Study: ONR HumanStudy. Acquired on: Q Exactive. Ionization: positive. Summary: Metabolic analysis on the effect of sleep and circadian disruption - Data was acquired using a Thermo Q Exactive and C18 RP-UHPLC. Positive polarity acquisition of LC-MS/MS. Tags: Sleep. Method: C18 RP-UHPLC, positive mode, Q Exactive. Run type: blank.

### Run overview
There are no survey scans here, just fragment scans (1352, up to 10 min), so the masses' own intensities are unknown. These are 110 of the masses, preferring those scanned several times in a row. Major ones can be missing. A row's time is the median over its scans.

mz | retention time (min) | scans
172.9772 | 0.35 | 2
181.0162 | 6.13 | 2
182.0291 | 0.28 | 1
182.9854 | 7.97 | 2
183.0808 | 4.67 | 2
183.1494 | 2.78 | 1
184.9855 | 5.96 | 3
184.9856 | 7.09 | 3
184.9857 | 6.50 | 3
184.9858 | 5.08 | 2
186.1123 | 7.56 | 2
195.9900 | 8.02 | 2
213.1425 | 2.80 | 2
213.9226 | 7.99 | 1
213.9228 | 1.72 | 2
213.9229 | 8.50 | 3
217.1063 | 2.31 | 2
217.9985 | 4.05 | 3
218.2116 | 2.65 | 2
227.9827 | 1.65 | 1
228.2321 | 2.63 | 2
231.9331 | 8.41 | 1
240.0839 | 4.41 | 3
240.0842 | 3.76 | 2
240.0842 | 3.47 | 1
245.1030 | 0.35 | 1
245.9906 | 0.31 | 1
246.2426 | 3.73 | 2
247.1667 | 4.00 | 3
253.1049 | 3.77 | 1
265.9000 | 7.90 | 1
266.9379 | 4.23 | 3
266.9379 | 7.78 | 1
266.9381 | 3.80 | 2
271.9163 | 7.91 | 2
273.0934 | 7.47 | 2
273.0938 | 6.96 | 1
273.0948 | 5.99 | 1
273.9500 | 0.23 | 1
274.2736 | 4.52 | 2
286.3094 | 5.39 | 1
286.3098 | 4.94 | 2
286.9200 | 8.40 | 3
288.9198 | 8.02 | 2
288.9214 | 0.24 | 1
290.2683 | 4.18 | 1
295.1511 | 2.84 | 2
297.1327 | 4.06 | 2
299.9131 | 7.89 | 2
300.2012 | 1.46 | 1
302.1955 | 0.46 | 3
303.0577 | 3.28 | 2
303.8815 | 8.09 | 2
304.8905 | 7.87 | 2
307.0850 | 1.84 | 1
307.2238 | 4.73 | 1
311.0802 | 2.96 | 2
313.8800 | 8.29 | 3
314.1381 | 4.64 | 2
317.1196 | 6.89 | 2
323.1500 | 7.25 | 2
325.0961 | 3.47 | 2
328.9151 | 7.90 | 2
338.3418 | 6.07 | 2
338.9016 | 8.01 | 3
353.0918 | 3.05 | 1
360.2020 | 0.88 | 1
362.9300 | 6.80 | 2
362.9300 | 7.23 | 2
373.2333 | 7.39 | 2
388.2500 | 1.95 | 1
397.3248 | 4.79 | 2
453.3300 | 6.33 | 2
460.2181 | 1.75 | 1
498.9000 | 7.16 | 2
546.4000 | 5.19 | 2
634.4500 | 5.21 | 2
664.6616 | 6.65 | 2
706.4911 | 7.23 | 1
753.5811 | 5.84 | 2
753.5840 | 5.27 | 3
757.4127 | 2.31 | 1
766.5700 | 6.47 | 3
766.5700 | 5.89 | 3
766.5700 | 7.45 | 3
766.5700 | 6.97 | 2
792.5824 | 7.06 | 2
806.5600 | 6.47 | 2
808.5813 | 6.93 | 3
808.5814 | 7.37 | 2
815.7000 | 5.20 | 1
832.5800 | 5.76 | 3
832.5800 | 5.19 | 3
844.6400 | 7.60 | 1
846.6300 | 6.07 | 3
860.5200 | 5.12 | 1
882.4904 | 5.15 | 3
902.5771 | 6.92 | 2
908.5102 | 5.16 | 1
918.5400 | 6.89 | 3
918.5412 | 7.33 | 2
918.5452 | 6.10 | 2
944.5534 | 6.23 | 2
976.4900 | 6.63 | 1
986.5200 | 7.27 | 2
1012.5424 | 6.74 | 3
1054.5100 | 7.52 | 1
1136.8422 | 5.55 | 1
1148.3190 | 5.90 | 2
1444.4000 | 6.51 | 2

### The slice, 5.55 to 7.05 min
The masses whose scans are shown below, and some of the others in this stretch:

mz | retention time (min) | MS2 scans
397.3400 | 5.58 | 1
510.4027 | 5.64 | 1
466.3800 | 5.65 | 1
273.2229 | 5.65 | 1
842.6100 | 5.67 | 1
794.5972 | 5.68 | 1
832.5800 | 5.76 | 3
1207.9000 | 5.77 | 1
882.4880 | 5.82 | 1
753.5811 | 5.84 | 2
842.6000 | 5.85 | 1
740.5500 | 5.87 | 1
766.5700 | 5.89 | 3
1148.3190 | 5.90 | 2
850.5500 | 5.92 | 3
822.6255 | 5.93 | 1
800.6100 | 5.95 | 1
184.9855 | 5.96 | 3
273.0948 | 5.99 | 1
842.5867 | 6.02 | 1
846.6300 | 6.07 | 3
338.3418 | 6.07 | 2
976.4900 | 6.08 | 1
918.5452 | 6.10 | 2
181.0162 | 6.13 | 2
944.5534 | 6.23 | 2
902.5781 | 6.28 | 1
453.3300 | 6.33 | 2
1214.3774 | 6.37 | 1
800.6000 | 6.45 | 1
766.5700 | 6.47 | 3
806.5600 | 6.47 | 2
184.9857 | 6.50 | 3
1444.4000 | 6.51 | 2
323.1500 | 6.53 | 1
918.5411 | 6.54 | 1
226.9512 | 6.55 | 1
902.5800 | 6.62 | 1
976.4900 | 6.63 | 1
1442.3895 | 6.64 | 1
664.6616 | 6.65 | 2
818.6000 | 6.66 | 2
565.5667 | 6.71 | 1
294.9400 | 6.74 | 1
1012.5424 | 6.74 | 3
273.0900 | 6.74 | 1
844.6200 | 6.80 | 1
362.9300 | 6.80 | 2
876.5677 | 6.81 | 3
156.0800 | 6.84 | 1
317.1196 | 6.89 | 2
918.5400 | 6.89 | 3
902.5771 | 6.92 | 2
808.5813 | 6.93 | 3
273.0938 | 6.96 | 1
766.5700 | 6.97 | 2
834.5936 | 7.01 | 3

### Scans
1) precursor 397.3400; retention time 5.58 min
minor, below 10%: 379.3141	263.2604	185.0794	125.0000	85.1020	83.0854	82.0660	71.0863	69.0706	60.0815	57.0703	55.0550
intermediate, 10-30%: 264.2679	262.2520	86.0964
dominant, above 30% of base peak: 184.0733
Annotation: No annotation.

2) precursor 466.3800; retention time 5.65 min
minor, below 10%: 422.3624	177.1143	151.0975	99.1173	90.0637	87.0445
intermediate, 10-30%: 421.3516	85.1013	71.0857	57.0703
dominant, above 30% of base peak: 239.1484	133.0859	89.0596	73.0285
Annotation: Unknown.

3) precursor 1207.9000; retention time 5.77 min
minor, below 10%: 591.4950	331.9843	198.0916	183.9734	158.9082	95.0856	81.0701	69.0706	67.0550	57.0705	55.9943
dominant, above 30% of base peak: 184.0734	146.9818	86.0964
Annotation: Unassigned.

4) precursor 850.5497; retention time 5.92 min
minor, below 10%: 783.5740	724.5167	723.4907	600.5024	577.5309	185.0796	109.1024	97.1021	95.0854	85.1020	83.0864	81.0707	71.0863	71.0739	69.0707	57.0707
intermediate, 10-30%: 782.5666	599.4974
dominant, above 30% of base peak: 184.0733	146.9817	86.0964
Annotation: No confident match or formula.

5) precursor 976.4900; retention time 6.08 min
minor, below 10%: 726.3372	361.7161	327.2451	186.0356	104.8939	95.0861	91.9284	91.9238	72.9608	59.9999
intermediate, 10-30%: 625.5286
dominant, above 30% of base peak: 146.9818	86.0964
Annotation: Not annotated.

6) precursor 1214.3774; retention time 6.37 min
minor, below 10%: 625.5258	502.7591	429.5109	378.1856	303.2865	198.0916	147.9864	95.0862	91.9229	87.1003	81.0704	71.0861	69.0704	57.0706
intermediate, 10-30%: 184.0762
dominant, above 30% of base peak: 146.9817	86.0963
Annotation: Not annotated.

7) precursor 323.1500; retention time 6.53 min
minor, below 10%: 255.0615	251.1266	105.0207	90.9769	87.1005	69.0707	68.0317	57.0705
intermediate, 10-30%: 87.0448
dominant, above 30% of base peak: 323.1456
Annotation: No annotation.

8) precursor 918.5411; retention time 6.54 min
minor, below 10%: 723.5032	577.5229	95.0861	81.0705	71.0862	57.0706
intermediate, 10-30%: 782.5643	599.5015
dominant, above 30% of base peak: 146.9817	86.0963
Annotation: Not annotated.

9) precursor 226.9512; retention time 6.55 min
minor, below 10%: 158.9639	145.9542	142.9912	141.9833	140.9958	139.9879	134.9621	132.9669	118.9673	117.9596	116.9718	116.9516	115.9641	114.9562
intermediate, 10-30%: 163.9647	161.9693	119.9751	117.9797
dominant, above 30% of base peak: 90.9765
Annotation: Likely salt cluster ion. (p = 0.80)

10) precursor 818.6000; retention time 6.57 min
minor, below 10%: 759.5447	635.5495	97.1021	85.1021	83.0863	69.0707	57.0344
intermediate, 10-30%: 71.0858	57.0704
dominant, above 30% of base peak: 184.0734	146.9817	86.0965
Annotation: No confident match or formula.

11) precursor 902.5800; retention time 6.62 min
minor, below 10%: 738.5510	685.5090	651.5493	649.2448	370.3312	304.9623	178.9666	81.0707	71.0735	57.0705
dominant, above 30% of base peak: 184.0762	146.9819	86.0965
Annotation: No annotation.

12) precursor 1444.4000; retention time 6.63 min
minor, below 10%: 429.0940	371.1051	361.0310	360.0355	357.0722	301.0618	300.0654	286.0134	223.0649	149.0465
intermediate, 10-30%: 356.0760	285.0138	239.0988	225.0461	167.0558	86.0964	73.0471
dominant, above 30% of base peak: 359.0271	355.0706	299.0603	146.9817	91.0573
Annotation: Likely siloxane background ion. (p = 0.95)

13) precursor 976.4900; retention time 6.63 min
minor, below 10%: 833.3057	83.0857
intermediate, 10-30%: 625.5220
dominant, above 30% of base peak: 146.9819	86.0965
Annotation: Unassigned.

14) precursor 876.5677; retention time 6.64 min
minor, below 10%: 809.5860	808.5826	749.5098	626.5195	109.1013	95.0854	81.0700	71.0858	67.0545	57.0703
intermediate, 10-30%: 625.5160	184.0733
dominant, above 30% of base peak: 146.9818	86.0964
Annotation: No confident match or formula.

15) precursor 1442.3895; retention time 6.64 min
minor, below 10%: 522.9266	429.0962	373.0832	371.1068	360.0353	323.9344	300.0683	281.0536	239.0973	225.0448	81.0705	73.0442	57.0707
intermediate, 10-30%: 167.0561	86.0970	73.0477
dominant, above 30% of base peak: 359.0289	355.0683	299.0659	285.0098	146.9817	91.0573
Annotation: Likely siloxane background ion. (p = 0.95)

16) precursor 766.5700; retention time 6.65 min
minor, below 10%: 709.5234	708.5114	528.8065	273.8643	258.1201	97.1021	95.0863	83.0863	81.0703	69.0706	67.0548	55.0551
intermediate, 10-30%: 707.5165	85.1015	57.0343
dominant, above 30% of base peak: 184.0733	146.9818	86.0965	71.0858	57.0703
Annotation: Fragments: 184.0733 C5H15NO4P+, 86.0965 C5H12N+, 85.1015 C6H13+, 71.0858 C5H11+, 57.0703 C4H9+, 57.0343 C3H5O+. Ion formula probably C44H81NO7P+. (p = 0.79) Class: Glycerophospholipids.

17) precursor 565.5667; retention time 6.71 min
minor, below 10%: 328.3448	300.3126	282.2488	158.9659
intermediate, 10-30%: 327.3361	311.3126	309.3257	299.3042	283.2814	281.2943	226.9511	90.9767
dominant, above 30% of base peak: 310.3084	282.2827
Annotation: Assigned product ions: 327.3361 C20H43N2O+, 310.3084 C20H40NO+, 309.3257 C20H41N2+, 299.3042 C18H39N2O+, 281.2943 C18H37N2+. The ion is C36H73N2O2+. (p = 1.00)

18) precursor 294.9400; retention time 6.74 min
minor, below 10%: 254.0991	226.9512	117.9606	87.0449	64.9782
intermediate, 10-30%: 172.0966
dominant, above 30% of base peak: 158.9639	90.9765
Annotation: Likely salt cluster ion. (p = 0.80)

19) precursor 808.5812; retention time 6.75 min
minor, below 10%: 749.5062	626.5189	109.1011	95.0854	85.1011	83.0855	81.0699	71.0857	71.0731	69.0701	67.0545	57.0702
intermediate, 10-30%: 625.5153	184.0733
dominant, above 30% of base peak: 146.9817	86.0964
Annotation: Peaks explained: 146.9817 C2H5NaO4P+, 95.0854 C7H11+, 86.0964 C5H12N+, 81.0699 C6H9+. C44H84NNaO8P+; most likely C44H84NO8P as [M+Na]+. No structure assigned. (p = 0.82) Class: Glycerophospholipids.

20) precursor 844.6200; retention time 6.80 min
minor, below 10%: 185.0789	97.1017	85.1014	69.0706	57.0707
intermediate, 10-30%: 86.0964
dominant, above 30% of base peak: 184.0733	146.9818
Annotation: Ion formula probably C48H88NNaO7P+. Another ion of the same compound would help confirm this. (p = 0.89)

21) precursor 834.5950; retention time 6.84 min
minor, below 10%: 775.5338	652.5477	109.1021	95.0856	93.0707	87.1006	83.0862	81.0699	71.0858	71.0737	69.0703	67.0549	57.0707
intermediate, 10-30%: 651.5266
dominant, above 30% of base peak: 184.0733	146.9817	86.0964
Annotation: Fragments: 184.0733 C5H15NO4P+, 86.0964 C5H12N+. The ion is C48H85NO8P+. (p = 0.99)

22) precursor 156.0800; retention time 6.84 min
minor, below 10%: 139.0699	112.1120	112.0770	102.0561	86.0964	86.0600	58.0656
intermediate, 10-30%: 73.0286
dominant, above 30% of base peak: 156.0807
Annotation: No annotation.

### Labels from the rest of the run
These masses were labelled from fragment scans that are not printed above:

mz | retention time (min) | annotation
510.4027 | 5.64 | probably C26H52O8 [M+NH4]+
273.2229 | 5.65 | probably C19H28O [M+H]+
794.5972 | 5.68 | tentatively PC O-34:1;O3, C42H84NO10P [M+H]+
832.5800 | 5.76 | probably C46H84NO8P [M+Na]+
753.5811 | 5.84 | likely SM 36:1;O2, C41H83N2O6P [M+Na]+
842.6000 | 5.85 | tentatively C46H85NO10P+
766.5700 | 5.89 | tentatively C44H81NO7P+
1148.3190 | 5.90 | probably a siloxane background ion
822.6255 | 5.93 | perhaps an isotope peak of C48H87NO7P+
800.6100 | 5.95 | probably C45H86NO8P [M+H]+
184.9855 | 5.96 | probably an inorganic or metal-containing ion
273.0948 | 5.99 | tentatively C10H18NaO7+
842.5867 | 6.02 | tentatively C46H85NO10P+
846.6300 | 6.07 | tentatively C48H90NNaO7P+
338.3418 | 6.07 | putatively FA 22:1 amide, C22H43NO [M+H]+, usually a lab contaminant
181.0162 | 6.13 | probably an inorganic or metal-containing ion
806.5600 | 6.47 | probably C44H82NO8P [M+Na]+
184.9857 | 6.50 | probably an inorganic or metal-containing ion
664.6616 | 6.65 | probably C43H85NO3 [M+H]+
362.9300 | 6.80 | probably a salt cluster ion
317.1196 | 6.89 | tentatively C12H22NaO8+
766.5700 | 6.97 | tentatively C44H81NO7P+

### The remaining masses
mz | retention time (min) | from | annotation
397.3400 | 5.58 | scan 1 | unknown
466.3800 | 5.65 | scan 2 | unknown
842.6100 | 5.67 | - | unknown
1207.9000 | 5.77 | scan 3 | unknown
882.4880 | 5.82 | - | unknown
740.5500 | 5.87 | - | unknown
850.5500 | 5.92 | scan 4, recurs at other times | unknown (perhaps background, or a peak's tail)
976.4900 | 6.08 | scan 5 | unknown
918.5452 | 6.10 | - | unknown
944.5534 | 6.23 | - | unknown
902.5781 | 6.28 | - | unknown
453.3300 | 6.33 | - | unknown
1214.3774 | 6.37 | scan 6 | unknown
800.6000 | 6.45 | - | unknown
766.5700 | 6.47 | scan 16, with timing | probably [M+H-H2O]+ of the molecule that gives 806.5600 (C44H82NO8P)
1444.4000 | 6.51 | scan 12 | probably a siloxane background ion
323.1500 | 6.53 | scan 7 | unknown
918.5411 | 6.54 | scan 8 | unknown
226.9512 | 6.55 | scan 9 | probably a salt cluster ion
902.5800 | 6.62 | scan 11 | unknown
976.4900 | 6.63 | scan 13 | unknown
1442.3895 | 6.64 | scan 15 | probably a siloxane background ion
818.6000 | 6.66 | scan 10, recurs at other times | unknown (perhaps background, or a peak's tail)
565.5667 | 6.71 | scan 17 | C36H73N2O2+
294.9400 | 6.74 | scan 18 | probably a salt cluster ion
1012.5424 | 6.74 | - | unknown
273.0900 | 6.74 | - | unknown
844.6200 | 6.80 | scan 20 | tentatively C48H88NNaO7P+
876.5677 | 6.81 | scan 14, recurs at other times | unknown (perhaps background, or a peak's tail)
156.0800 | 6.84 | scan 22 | unknown
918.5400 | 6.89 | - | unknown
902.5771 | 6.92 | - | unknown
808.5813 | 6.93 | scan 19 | probably C44H84NO8P [M+Na]+
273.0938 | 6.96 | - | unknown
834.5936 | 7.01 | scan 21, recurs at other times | C48H85NO8P+ (perhaps background, or a peak's tail)

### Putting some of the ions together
- At 6.47 min, 2 masses probably come from one molecule, C44H82NO8P: 806.5600 [M+Na]+ and 766.5700 [M+H-H2O]+.